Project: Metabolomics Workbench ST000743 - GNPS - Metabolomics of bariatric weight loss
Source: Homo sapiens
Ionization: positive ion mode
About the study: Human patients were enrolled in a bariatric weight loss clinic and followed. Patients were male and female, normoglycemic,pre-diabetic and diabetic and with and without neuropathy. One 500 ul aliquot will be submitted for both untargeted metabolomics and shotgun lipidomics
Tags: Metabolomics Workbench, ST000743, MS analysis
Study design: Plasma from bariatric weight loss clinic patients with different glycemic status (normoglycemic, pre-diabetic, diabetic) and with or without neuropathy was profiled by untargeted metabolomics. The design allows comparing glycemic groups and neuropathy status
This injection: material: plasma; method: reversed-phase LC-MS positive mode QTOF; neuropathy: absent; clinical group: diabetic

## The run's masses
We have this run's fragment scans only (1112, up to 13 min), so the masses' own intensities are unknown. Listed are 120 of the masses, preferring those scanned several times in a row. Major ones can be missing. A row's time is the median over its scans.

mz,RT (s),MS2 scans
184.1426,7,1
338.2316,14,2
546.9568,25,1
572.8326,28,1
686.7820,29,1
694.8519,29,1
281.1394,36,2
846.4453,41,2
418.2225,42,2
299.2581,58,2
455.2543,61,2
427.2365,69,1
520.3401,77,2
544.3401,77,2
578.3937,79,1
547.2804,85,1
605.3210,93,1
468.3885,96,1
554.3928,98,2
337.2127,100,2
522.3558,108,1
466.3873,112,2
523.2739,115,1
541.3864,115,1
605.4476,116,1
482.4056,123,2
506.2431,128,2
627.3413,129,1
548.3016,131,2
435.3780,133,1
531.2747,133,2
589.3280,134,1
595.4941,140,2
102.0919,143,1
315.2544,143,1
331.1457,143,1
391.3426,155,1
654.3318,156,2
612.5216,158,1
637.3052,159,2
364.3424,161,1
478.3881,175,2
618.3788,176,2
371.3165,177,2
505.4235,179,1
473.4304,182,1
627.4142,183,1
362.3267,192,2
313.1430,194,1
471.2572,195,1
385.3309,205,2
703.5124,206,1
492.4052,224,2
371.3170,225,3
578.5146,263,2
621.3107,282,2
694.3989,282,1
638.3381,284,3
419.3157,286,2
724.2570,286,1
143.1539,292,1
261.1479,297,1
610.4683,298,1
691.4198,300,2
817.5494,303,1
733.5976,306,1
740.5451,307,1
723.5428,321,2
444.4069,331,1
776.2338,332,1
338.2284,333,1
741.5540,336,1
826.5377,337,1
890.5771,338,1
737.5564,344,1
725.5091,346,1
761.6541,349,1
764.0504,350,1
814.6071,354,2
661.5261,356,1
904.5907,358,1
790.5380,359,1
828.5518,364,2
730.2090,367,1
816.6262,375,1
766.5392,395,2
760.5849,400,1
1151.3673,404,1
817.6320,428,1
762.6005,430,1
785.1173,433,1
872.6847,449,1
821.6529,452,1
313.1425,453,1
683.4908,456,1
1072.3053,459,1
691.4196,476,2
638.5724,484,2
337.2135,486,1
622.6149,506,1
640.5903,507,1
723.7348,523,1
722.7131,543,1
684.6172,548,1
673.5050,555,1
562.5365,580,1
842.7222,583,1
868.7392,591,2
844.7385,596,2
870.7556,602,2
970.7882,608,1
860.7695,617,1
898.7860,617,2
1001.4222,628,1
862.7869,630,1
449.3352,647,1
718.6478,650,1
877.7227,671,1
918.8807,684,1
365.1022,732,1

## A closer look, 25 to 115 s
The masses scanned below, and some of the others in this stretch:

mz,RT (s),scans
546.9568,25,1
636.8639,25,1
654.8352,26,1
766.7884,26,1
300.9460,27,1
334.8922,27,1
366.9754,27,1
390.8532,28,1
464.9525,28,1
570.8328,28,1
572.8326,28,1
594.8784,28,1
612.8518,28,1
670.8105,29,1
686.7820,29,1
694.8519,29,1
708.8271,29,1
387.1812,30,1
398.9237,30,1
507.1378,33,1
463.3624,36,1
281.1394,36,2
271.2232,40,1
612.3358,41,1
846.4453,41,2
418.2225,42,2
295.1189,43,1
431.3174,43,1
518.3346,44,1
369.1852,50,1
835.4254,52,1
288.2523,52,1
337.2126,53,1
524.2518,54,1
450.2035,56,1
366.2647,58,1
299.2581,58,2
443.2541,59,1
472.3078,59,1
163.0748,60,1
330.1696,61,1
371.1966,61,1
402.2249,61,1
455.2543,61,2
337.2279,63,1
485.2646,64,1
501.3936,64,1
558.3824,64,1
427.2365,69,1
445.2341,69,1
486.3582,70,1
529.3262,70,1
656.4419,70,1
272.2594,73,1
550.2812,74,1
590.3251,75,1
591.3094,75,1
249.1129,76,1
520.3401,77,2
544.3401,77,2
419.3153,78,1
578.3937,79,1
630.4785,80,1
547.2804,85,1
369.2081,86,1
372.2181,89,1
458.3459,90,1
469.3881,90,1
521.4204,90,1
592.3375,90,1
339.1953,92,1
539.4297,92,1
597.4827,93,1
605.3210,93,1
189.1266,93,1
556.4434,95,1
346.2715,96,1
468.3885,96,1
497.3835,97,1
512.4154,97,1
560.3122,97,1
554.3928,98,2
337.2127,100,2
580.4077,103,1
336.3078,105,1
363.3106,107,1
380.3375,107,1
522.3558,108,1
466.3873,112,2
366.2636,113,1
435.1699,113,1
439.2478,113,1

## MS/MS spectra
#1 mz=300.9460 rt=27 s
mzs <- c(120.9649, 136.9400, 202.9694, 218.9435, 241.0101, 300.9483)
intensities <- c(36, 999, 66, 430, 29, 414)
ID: Reads as inorganic or metal-containing ion.

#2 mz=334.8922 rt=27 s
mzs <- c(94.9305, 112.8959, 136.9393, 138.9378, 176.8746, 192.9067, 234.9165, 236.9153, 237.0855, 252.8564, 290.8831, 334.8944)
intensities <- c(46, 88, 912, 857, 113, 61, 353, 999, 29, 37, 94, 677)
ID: Reads as inorganic or metal-containing ion.

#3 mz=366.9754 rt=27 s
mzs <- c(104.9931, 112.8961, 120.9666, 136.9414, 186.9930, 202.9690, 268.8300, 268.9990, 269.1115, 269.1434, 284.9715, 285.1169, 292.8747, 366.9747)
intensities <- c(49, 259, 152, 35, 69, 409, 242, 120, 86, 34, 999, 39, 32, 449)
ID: Reads as inorganic or metal-containing ion.

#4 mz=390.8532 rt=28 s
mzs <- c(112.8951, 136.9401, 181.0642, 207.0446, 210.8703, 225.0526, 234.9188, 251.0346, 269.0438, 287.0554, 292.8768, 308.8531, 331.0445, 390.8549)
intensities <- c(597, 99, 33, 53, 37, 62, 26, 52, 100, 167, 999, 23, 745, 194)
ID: Reads as inorganic or metal-containing ion.

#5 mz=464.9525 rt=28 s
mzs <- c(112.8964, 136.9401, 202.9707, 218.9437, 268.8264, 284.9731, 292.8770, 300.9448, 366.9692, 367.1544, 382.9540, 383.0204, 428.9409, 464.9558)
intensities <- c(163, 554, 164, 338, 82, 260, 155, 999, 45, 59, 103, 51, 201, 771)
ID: Reads as inorganic or metal-containing ion.

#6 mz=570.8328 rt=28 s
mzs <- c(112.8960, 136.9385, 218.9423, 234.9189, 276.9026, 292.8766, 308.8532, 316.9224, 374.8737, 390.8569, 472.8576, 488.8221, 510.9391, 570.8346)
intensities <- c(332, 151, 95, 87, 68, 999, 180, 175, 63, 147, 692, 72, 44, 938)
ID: Reads as inorganic or metal-containing ion.

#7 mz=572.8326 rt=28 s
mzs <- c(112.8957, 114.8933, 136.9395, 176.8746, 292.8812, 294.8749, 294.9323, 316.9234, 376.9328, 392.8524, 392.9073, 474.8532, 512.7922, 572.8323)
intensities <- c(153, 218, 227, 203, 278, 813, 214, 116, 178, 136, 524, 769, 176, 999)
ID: Reads as inorganic or metal-containing ion.

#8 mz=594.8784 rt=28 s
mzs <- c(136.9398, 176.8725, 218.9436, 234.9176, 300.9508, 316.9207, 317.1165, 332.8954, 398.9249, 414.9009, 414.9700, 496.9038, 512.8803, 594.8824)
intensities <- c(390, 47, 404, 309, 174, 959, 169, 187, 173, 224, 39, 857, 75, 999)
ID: Reads as inorganic or metal-containing ion.

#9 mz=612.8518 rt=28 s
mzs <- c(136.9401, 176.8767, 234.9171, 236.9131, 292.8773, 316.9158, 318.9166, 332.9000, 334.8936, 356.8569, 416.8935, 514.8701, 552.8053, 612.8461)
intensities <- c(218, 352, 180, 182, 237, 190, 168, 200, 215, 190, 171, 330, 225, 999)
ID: Reads as inorganic or metal-containing ion.

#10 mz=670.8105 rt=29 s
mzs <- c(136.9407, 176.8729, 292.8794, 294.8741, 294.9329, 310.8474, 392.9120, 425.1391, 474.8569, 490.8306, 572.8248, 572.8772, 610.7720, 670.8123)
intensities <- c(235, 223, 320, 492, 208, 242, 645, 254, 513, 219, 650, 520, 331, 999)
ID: Reads as inorganic or metal-containing ion.

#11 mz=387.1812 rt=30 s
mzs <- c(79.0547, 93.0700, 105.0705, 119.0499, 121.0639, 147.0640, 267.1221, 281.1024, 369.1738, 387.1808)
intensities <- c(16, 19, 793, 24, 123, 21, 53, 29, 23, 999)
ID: Ion C22H27O6+, likely [M+H]+ of C22H26O6; structure open.
Chance of each structure for C22H26O6 [M+H]+: Cc1ccc(C2OC3COC(c4ccc(C)cc4)OC3C(C(O)CO)O2)cc1, p=0.51; Cc1ccc(C2OCC(C3OC(c4ccc(C)cc4)OC3C(O)CO)O2)cc1, p=0.05; Cc1ccc(C2OCC(C(O)C(O)C3COC(c4ccc(C)cc4)O3)O2)cc1, p=0.04; not listed, p=0.40
Peaks: 387.1808 C22H27O6+ precursor; 267.1221 C14H19O5+; 121.0639 C8H9O+; 105.0705 C8H9+

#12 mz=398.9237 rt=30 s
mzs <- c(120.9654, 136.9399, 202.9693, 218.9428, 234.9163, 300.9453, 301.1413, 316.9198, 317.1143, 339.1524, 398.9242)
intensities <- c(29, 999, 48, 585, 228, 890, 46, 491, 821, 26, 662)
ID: Reads as inorganic or metal-containing ion.

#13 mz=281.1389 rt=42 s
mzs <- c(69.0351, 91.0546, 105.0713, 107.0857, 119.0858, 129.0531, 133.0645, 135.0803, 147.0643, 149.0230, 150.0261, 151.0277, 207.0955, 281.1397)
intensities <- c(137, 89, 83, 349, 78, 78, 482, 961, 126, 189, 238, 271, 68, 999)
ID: Ion formula C15H21O5+; adduct and structure open.
Peaks: 281.1397 C15H21O5+ precursor; 149.0230 C8H5O3+; 147.0643 C6H11O4+; 135.0803 C9H11O+; 133.0645 C9H9O+; 119.0858 C9H11+; 107.0857 C8H11+; 91.0546 C7H7+

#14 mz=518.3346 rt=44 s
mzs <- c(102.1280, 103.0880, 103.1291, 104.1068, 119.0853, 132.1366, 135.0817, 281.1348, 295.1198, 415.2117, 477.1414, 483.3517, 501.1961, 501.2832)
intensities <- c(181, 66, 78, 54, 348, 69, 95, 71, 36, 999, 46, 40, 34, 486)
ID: Fragments with one fitting formula: 119.0853 C9H11+, 104.1068 C5H14NO+, 102.1280 C6H16N+.

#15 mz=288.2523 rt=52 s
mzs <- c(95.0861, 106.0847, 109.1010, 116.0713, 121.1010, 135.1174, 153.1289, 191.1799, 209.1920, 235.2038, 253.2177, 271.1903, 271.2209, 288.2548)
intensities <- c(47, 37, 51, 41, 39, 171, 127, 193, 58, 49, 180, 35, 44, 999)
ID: Ion formula C16H34NO3+; adduct and structure open.
Peaks: 288.2548 C16H34NO3+ precursor; 235.2038 C16H27O+; 191.1799 C14H23+; 135.1174 C10H15+; 121.1010 C9H13+; 109.1010 C8H13+; 95.0861 C7H11+

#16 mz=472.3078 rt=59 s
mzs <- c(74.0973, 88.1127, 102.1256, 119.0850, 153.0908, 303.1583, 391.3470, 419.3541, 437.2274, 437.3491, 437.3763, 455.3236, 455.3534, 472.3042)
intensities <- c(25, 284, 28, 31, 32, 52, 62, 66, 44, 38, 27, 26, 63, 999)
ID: Fragments with one fitting formula: 119.0850 C9H11+, 88.1127 C5H14N+, 74.0973 C4H12N+.

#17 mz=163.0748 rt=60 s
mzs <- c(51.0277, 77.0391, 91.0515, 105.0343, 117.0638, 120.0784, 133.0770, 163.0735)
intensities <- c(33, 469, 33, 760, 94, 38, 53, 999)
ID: Candidate ion formulas, none certain: C10H11O2+ 0.72. Under C10H11O2+: assigned product ions: 105.0343 C7H5O+, 77.0391 C6H5+.

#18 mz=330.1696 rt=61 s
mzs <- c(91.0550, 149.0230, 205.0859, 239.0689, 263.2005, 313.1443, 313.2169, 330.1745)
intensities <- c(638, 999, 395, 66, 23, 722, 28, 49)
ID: Ion formula C19H24NO4+; adduct and structure open.
Peaks: 313.1443 C19H21O4+; 205.0859 C12H13O3+; 149.0230 C8H5O3+; 91.0550 C7H7+

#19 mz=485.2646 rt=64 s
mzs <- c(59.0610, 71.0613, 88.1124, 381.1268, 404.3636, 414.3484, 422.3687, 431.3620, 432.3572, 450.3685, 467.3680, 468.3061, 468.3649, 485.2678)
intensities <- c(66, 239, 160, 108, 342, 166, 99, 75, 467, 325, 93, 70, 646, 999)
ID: Fragments with one fitting formula: 88.1124 C5H14N+, 71.0613 C3H7N2+, 59.0610 C2H7N2+.

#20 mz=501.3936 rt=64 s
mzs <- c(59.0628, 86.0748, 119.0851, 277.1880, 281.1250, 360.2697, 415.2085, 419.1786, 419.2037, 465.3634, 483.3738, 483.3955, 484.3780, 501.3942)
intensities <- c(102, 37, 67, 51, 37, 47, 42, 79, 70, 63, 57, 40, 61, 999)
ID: Fragments with one fitting formula: 119.0851 C9H11+.

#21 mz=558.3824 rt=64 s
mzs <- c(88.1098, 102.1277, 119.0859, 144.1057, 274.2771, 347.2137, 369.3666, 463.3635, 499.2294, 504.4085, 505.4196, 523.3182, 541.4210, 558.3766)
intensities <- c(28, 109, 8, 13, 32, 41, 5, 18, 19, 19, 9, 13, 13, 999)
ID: Fragments with one fitting formula: 119.0859 C9H11+, 102.1277 C6H16N+.

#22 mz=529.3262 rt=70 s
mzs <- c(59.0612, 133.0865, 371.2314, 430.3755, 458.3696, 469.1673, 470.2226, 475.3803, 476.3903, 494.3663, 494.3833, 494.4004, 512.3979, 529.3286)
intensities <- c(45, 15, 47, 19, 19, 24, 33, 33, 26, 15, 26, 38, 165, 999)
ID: Fragments with one fitting formula: 133.0865 C6H13O3+, 59.0612 C2H7N2+.

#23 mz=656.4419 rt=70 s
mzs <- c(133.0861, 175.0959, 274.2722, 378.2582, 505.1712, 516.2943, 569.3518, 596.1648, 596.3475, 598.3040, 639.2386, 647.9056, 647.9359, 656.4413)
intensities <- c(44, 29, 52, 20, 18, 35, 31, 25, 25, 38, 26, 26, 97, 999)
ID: Fragments with one fitting formula: 133.0861 C6H13O3+.

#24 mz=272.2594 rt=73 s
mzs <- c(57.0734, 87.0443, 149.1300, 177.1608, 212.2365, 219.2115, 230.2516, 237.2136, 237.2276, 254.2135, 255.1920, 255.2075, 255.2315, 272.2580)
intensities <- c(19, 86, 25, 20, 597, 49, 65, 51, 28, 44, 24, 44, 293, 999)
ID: Ion C16H34NO2+, likely [M+H]+ of C16H33NO2; structure open.
Chance of each structure for C16H33NO2 [M+H]+: CCCCCCCCCCCCNCCOC(C)=O (in silico), p=0.12; not listed, p=0.88
Peaks: 272.2580 C16H34NO2+ precursor; 255.2315 C16H31O2+; 219.2115 C16H27+; 212.2365 C14H30N+; 87.0443 C4H7O2+

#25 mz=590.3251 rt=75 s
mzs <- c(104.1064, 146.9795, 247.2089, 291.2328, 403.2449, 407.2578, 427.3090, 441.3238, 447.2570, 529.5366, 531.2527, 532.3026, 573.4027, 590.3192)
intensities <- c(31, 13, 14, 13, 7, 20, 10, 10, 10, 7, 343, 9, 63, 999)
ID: Ion formula probably C30H50NNaO7P+. Another ion of the same compound would help confirm this.

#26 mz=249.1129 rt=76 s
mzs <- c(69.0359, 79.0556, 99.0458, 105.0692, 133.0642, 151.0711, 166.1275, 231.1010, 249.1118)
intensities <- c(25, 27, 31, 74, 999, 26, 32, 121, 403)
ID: Ion formula C14H17O4+; adduct and structure open.
Peaks: 249.1118 C14H17O4+ precursor; 231.1010 C14H15O3+; 133.0642 C9H9O+; 105.0692 C8H9+

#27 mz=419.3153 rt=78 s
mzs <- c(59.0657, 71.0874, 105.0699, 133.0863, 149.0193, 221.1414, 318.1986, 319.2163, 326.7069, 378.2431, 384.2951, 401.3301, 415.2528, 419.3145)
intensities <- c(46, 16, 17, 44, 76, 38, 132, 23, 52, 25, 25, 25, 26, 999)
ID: Fragments with one fitting formula: 133.0863 C6H13O3+, 105.0699 C8H9+.

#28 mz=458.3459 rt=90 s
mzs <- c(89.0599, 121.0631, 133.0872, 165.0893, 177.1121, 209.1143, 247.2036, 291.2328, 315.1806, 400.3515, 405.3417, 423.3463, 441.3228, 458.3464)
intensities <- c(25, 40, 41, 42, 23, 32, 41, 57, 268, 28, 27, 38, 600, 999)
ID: Ion C25H48NO6+, likely [M+NH4]+ of C25H44O6; structure open.
Chance of each structure for C25H44O6 [M+NH4]+: CCCCCCC(C)(C)c1ccc(OCCOCCOCCOCCOCCO)cc1, p=0.50; CCCCCCCCCc1ccc(OCCOCCOCCOCCOCCO)cc1, p=0.06; CCC(C)CCC(CC)c1ccc(OCCOCCOCCOCCOCCO)cc1, p=0.04; CCCCCC(C)(CC)c1ccc(OCCOCCOCCOCCOCCO)cc1, p=0.04; not listed, p=0.36
Peaks: 458.3464 C25H48NO6+ precursor; 441.3228 C25H45O6+; 315.1806 C16H27O6+

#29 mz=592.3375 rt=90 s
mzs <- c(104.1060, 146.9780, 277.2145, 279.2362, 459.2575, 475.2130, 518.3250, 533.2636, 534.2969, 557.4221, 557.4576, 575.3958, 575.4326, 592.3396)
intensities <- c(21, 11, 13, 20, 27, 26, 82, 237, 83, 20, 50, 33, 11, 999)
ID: Tentatively the lipid LPC 22:5 (C30H52NO7P, [M+Na]+). This scan alone may not settle the call.
Peaks: 592.3396 C30H52NNaO7P+ precursor; 533.2636 C27H43NaO7P+; 518.3250 C26H49NO7P+; 104.1060 C5H14NO+

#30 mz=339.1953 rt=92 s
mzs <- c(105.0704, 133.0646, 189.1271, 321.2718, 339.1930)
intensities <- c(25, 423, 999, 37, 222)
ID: Ion formula C22H27O3+; adduct and structure open.
Peaks: 339.1930 C22H27O3+ precursor; 189.1271 C13H17O+; 133.0646 C9H9O+

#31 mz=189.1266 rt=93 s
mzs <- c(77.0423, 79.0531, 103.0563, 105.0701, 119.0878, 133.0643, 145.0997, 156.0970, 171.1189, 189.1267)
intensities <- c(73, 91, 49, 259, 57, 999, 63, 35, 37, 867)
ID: Ion formula C13H17O+; adduct and structure open.
Chance of each structure for C13H16O [M+H]+: 1-(4-ethylphenyl)-3-methylbut-2-en-1-one, CCc1ccc(C(=O)C=C(C)C)cc1, p=0.12; not listed, p=0.88
Peaks: 189.1267 C13H17O+ precursor; 133.0643 C9H9O+; 105.0701 C8H9+; 79.0531 C6H7+

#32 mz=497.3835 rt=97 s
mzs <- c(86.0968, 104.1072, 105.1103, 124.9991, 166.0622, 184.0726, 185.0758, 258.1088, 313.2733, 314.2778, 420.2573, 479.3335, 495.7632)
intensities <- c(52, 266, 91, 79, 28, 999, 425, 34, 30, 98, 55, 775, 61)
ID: Fragments with one fitting formula: 104.1072 C5H14NO+, 86.0968 C5H12N+.

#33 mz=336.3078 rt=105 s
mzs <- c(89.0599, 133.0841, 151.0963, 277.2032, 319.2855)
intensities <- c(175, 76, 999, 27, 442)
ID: Tentatively Triethylene Glycol Monododecyl Ether, CCCCCCCCCCCCOCCOCCOCCO or a related isomer (C18H38O4, [M+NH4]+).
Peaks: 319.2855 C18H39O4+; 151.0963 C6H15O4+

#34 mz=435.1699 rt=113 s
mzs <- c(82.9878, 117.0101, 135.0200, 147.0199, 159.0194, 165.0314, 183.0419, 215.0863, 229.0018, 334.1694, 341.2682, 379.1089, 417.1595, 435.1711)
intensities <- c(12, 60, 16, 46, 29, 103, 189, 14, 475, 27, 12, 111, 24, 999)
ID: Ion C19H33O7P2+, likely [M+H]+ of C19H32O7P2; structure open. Class: Benzene and substituted derivatives.
Chance of each structure for C19H32O7P2 [M+H]+: CC(C)(C)c1ccc(OP2OCC(CO)(COP(O)O)CO2)c(C(C)(C)C)c1 (in silico), p=0.20; not listed, p=0.80
Peaks: 435.1711 C19H33O7P2+ precursor; 417.1595 C19H31O6P2+; 379.1089 C15H25O7P2+; 229.0018 C5H11O6P2+; 165.0314 C5H10O4P+; 159.0194 C6H8O3P+; 147.0199 C5H8O3P+

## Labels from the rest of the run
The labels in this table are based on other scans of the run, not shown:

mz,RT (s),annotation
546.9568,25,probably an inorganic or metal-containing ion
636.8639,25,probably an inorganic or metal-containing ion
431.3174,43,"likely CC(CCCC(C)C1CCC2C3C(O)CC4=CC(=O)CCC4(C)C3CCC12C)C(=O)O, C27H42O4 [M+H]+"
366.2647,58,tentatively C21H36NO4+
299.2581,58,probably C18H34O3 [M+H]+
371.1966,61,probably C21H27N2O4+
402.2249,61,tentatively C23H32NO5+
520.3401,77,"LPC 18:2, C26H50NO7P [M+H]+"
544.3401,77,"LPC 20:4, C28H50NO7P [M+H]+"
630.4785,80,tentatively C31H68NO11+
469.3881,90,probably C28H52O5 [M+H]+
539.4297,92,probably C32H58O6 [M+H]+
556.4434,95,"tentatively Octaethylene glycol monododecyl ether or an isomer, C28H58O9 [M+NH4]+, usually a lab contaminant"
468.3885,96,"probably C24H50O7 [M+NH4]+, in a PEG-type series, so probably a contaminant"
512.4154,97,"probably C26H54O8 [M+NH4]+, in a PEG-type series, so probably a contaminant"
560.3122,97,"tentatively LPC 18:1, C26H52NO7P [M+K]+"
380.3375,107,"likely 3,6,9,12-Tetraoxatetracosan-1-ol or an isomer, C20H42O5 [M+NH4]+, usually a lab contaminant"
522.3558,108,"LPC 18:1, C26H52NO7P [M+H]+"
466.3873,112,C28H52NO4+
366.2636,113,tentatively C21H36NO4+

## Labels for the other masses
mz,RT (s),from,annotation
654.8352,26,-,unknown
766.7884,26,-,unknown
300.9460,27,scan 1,probably an inorganic or metal-containing ion
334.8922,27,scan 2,probably an inorganic or metal-containing ion
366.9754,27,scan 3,probably an inorganic or metal-containing ion
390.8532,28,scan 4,probably an inorganic or metal-containing ion
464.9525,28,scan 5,probably an inorganic or metal-containing ion
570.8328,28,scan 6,probably an inorganic or metal-containing ion
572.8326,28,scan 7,probably an inorganic or metal-containing ion
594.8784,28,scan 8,probably an inorganic or metal-containing ion
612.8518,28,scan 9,probably an inorganic or metal-containing ion
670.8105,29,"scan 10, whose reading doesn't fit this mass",unknown
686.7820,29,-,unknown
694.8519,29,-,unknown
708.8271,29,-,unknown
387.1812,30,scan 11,probably C22H26O6 [M+H]+
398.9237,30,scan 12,probably an inorganic or metal-containing ion
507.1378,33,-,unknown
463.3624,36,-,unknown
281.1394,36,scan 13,C15H21O5+
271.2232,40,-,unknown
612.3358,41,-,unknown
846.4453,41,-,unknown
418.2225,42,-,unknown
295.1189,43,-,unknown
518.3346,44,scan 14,unknown
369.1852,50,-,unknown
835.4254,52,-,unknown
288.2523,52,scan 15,C16H34NO3+
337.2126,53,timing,probably [M+K]+ of the molecule that gives 299.2581 (C18H34O3)
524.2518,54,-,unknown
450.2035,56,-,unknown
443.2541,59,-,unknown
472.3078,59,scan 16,unknown
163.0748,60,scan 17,unknown
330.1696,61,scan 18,C19H24NO4+
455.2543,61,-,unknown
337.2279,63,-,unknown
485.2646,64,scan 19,unknown
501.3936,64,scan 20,unknown
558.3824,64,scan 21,unknown
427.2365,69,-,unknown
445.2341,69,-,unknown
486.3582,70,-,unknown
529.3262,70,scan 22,unknown
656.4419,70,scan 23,unknown
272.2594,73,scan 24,probably C16H33NO2 [M+H]+
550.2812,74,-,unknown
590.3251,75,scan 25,tentatively C30H50NNaO7P+
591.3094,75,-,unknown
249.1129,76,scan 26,C14H17O4+
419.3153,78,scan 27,unknown
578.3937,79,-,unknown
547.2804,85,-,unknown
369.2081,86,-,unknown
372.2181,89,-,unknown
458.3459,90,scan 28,probably C25H44O6 [M+NH4]+
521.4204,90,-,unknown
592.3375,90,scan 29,"tentatively LPC 22:5, C30H52NO7P [M+Na]+"
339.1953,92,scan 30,C22H27O3+
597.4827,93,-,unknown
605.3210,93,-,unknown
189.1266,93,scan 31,C13H17O+
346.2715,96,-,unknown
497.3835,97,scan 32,unknown
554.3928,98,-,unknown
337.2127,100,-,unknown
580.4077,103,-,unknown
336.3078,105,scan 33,"tentatively Triethylene Glycol Monododecyl Ether or an isomer, C18H38O4 [M+NH4]+, usually a lab contaminant"
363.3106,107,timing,"probably [M+H]+ of the molecule that gives 380.3375 (likely 3,6,9,12-Tetraoxatetracosan-1-ol or an isomer), usually a lab contaminant"
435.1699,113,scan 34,probably C19H32O7P2 [M+H]+
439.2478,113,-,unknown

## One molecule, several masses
- At 58 s, 2 masses probably come from one molecule, C18H34O3: 299.2581 [M+H]+ and 337.2126 [M+K]+.
- At 107 s, 2 masses probably come from one molecule, likely 3,6,9,12-Tetraoxatetracosan-1-ol or an isomer (C20H42O5), usually a lab contaminant: 380.3375 [M+NH4]+ and 363.3106 [M+H]+.